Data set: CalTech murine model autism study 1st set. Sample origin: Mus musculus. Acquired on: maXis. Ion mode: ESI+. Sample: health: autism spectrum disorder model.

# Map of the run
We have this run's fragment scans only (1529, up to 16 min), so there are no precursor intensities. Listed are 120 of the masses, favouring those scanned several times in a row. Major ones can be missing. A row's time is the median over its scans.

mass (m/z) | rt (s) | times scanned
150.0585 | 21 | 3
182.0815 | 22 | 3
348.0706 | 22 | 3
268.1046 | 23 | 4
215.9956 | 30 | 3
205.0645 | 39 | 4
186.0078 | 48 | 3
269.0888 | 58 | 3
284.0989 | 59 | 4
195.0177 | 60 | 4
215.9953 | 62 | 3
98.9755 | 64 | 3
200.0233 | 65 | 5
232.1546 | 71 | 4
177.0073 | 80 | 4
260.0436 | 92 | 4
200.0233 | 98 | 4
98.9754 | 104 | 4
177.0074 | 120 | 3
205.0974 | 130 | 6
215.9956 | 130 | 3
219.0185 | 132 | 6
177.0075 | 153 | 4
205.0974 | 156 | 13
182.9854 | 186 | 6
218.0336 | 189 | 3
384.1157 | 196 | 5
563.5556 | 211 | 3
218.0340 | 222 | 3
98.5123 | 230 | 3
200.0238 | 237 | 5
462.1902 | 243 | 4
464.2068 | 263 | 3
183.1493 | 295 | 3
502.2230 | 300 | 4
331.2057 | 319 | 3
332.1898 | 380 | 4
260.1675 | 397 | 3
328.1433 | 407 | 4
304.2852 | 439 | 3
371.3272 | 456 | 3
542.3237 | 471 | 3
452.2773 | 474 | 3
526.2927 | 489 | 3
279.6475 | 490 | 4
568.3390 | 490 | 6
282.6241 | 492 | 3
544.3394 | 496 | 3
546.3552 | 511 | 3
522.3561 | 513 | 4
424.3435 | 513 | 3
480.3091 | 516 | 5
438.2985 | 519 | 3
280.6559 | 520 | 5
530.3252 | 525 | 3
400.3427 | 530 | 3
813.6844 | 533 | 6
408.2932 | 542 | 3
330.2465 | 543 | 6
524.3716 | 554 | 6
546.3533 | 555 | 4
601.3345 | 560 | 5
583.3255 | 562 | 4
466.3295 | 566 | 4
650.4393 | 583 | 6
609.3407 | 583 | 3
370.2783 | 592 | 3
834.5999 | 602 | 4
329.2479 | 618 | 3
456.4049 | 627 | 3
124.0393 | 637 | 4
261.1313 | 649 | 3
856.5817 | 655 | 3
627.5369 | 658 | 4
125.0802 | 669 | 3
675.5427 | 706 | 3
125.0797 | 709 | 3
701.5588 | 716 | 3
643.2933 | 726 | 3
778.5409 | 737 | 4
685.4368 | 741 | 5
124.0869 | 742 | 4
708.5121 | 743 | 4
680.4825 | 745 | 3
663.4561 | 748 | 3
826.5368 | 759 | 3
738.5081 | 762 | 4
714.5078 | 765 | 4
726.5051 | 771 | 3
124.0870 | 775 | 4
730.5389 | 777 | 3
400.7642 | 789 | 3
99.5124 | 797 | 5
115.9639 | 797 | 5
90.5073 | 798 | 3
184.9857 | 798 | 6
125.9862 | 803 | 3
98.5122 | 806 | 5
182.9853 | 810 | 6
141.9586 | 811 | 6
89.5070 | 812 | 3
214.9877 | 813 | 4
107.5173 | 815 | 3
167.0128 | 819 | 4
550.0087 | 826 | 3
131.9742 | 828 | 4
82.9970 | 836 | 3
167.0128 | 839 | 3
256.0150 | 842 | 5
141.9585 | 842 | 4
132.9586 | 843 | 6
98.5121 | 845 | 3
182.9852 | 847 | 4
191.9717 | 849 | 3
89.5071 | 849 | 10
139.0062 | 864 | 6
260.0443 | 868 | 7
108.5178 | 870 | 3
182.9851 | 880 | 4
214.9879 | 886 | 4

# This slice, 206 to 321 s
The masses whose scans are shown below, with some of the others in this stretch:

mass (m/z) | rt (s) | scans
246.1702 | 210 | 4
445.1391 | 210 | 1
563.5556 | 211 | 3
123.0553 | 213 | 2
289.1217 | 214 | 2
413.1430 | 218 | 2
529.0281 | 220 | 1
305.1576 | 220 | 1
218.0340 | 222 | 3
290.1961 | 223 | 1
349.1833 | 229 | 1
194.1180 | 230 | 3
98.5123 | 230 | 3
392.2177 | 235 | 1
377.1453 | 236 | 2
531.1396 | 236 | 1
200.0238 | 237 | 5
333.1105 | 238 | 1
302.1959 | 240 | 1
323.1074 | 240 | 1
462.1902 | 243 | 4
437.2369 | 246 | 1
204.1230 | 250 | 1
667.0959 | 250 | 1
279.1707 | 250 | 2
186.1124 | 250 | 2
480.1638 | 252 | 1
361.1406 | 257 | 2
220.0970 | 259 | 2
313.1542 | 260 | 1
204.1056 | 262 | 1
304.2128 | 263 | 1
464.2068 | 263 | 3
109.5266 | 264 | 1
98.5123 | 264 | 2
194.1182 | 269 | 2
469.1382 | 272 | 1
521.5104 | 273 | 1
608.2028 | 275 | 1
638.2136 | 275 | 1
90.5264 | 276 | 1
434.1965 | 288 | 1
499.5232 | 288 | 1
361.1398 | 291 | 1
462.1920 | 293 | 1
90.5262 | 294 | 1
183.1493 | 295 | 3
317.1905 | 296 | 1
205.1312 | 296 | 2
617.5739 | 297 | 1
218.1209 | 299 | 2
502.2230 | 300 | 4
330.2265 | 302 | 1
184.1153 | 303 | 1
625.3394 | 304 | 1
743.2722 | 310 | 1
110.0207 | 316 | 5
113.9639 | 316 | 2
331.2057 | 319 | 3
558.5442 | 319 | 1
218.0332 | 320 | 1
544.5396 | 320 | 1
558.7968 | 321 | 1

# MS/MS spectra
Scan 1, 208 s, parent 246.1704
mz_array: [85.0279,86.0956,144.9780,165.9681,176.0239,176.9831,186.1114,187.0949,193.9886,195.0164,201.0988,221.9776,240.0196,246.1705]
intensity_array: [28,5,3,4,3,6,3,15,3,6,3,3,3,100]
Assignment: The ion is C12H24NO4+.

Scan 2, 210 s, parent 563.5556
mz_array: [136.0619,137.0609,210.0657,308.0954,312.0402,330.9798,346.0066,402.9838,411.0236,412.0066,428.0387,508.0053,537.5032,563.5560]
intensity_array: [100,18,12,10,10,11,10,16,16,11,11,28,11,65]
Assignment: Formula: undetermined. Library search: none.

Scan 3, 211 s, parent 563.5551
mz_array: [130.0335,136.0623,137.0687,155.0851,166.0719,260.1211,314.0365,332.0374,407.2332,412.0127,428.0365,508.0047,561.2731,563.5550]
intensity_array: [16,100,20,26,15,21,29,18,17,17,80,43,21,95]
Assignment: Formula: undetermined. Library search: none.

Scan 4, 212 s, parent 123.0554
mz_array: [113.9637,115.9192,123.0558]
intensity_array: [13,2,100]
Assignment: Best ion formula, uncertain: C6H7N2O+. This scan alone may not settle the call.

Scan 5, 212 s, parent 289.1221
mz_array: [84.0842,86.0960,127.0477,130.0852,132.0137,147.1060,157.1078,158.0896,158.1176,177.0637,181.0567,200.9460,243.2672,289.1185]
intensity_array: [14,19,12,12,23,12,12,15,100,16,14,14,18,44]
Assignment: Formula: undetermined. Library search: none.

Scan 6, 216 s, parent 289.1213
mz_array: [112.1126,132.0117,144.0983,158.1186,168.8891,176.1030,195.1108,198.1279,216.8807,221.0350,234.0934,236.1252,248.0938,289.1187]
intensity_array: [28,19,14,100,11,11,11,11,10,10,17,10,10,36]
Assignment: Formula: undetermined. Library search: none.

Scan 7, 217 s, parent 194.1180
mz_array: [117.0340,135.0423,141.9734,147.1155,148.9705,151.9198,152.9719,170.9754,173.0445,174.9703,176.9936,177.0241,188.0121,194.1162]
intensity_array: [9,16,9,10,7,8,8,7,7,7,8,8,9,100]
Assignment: Best ion formula, uncertain: C11H16NO2+. This scan alone may not settle the call.

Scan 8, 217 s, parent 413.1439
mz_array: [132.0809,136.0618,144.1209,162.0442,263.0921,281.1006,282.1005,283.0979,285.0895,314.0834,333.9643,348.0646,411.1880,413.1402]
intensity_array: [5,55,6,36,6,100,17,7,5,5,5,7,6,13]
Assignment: [M+H]+ of C15H20N6O8; probably N6-Threonylcarbamoyladenosine, CC(O)C(NC(=O)Nc1ncnc2c1ncn2C1OC(CO)C(O)C1O)C(=O)O or a near isomer. Estimated probability 0.75.
Peak formulas, by exact mass:
132.0809 C9H10N+
136.0618 C5H6N5+
282.1005 C14H12N5O2+
283.0979 C6H15N6O7+
413.1402 C15H21N6O8+ precursor
Structure candidates for C15H20N6O8 [M+H]+, most likely first:
N6-Threonylcarbamoyladenosine, CC(O)C(NC(=O)Nc1ncnc2c1ncn2C1OC(CO)C(O)C1O)C(=O)O, p=0.43
CC(O)C(NC(=O)Nc1ncnc2c1ncn2C1(CO)OCC(O)C1O)C(=O)O, p=0.04
CC(O)C(NC(=O)Nc1ncnc2c1ncn2C1(O)COC(CO)C1O)C(=O)O, p=0.04
other, p=0.49

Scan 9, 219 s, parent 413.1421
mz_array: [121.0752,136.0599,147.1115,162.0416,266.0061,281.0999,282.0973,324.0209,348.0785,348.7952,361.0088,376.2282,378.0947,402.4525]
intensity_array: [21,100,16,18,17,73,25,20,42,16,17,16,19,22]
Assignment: Tentatively N6-Threonylcarbamoyladenosine, CC(O)C(NC(=O)Nc1ncnc2c1ncn2C1OC(CO)C(O)C1O)C(=O)O (C15H20N6O8, [M+H]+).

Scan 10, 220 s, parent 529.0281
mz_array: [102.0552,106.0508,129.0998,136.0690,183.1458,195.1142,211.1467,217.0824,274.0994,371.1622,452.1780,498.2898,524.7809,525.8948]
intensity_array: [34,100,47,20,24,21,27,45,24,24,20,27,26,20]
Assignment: Formula: undetermined. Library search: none.

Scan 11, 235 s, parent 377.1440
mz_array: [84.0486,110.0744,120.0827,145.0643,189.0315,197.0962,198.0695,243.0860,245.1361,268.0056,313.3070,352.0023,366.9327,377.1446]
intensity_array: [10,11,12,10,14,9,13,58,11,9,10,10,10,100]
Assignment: Tentatively Riboflavin, Cc1cc2nc3c(=O)[nH]c(=O)nc-3n(CC(O)C(O)C(O)CO)c2cc1C (C17H20N4O6, [M+H]+).

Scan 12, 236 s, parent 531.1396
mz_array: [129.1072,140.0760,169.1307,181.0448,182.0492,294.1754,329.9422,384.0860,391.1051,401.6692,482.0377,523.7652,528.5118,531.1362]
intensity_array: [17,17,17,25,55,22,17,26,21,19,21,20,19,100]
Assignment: Formula: undetermined. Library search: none.

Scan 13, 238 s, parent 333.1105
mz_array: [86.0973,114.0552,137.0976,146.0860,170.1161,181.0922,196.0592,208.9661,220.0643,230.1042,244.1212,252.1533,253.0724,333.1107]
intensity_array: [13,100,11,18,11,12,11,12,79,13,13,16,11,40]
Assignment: Formula: undetermined. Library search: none.

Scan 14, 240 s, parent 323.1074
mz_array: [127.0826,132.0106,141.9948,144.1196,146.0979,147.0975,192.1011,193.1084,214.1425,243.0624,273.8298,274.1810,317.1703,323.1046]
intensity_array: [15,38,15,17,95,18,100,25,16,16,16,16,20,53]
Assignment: Formula: undetermined. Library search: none.

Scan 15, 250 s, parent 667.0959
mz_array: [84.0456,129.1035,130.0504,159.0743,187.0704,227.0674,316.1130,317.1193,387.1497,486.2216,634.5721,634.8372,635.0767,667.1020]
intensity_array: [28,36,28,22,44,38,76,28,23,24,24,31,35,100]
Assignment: Formula: undetermined. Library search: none.

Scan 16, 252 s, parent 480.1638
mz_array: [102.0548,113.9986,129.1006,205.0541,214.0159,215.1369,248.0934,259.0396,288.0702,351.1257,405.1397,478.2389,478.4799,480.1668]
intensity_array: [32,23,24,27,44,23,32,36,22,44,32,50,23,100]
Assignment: Formula: undetermined. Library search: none.

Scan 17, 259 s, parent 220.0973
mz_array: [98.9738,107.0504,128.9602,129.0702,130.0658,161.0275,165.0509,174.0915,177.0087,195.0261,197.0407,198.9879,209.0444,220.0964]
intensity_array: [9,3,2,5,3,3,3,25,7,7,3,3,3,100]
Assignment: The ion is C12H14NO3+.

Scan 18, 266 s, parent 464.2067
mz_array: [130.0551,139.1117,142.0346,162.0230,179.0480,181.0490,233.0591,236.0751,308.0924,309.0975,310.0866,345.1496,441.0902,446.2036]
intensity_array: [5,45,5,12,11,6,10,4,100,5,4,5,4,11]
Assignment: [M+H]+ of C19H33N3O8S; probably 4-hydroxynonenal glutathione, CCCCCC(O)C(CC=O)SCC(NC(=O)CCC(N)C(=O)O)C(=O)NCC(=O)O or a near isomer. Estimated probability 0.78.
Peak formulas, by exact mass:
139.1117 C9H15O+
142.0346 C2H8NO6+
162.0230 C5H8NO3S+
181.0490 C9H9O4+
308.0924 C10H18N3O6S+
345.1496 C15H25N2O5S+

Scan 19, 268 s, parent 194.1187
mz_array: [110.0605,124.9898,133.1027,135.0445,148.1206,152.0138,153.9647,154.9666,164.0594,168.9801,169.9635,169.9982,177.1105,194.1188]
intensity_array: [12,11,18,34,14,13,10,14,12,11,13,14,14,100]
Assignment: Best ion formula, uncertain: C11H16NO2+. This scan alone may not settle the call.

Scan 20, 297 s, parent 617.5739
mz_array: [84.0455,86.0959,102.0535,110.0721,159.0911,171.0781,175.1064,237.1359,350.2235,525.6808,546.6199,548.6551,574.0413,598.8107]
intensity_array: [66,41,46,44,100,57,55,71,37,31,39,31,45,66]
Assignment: Formula: undetermined. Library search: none.

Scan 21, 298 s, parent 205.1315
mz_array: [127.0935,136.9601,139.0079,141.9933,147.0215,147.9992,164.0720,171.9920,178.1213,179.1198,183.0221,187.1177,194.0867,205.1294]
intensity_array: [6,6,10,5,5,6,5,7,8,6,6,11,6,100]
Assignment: Mass differences fit HCN to 178.1213. Formula: undetermined. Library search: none.

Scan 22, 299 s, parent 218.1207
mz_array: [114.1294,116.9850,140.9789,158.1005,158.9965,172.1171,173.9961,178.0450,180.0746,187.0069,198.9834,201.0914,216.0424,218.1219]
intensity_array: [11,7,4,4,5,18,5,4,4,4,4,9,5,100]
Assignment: Ion C10H20NO2S+, likely [M+H]+ of C10H19NO2S; structure open.

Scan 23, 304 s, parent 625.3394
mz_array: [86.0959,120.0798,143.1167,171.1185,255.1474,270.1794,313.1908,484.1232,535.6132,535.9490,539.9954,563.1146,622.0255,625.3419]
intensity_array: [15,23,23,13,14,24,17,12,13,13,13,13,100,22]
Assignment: Formula: undetermined. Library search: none.

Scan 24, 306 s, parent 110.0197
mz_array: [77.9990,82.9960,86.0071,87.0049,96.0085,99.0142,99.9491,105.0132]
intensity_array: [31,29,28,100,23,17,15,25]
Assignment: Reads as inorganic or metal-containing ion. Estimated probability 0.81.

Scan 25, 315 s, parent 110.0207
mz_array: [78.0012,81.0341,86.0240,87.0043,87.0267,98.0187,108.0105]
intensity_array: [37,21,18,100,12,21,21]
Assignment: Formula: undetermined. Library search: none.

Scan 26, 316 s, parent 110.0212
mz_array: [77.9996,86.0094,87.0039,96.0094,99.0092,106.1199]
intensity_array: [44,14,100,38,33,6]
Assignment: Reads as inorganic or metal-containing ion. Estimated probability 0.81.

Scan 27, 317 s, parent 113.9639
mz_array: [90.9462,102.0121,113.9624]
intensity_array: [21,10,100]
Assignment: Likely iron adduct ion: FeC2H4NO+. This scan alone may not settle the call. Estimated probability 0.94.

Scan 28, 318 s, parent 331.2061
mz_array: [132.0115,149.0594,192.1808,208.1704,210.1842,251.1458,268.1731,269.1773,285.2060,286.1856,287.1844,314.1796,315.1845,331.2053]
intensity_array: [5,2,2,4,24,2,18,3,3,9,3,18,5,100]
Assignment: Best ion formula, uncertain: C16H31N2O3S+. This scan alone may not settle the call. Estimated probability 0.63.
Peak formulas, by exact mass:
132.0115 C4H6NO2S+
149.0594 C9H9O2+
208.1704 C13H22NO+
210.1842 C13H24NO+
251.1458 C15H23OS+
268.1731 C15H26NOS+ (loss of CH5NO2)
286.1856 C15H28NO2S+ (loss of CH3NO)
314.1796 C16H28NO3S+ (loss of NH3)
331.2053 C16H31N2O3S+ precursor

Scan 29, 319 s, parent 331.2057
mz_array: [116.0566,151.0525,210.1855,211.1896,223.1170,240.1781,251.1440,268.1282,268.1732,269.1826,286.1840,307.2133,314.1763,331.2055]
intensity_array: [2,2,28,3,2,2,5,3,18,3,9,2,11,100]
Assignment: Best ion formula, uncertain: C16H31N2O3S+. This scan alone may not settle the call. Estimated probability 0.75.
Peak formulas, by exact mass:
151.0525 C4H11N2O2S+
210.1855 C13H24NO+
240.1781 C14H26NS+ (loss of C2H5NO3)
251.1440 C10H23N2O3S+ (loss of C6H8)
268.1732 C15H26NOS+ (loss of CH5NO2)
286.1840 C15H28NO2S+ (loss of CH3NO)
314.1763 C16H28NO3S+ (loss of NH3)
331.2055 C16H31N2O3S+ precursor

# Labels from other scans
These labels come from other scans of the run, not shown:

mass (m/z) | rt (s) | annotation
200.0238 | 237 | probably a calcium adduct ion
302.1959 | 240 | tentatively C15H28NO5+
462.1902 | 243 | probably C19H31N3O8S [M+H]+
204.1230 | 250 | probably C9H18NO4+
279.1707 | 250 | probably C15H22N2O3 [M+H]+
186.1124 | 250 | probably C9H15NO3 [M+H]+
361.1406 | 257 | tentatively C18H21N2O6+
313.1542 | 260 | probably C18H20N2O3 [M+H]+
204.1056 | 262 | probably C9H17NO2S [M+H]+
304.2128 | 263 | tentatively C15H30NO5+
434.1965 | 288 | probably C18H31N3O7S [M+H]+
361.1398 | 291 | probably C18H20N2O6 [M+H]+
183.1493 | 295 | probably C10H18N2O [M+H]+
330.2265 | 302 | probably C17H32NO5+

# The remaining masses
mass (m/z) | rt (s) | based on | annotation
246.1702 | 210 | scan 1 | probably C12H24NO4+
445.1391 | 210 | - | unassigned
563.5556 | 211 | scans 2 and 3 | unassigned
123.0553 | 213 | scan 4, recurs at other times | tentatively C6H7N2O+ (perhaps background, or a peak's tail)
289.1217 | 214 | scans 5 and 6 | unassigned
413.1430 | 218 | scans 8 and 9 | likely N6-Threonylcarbamoyladenosine or an isomer, C15H20N6O8 [M+H]+
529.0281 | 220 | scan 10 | unassigned
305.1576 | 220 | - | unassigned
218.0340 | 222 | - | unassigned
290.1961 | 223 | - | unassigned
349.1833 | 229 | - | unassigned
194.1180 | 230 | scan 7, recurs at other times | tentatively C11H16NO2+ (perhaps background, or a peak's tail)
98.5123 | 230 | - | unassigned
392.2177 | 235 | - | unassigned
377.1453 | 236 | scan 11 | tentatively Riboflavin, C17H20N4O6 [M+H]+
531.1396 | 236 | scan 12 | unassigned
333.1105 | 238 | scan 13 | unassigned
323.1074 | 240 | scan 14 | unassigned
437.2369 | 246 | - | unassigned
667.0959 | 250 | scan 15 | unassigned
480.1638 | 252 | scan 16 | unassigned
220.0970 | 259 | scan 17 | probably C12H14NO3+
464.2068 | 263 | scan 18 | likely 4-hydroxynonenal glutathione or an isomer, C19H33N3O8S [M+H]+
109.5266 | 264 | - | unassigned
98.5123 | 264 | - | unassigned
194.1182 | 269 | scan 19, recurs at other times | tentatively C11H16NO2+ (perhaps background, or a peak's tail)
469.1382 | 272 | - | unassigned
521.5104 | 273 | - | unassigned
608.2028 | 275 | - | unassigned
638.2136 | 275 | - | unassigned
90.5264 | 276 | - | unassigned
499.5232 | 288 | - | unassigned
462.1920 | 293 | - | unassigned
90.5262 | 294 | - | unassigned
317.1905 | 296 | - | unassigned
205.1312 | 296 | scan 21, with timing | probably [M+Na]+ of the molecule that gives 183.1493 (C10H18N2O)
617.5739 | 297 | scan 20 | unassigned
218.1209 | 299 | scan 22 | probably C10H19NO2S [M+H]+
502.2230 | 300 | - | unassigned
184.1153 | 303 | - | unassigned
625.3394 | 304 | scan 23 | unassigned
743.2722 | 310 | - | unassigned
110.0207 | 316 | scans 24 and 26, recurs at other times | probably an inorganic or metal-containing ion (perhaps background, or a peak's tail)
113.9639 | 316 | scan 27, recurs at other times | probably an iron adduct ion (perhaps background, or a peak's tail)
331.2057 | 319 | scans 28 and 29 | tentatively C16H31N2O3S+
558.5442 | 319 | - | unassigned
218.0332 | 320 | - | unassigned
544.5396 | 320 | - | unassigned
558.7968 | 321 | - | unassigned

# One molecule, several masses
- At 295 s, 2 masses probably come from one molecule, C10H18N2O: 183.1493 [M+H]+ and 205.1312 [M+Na]+.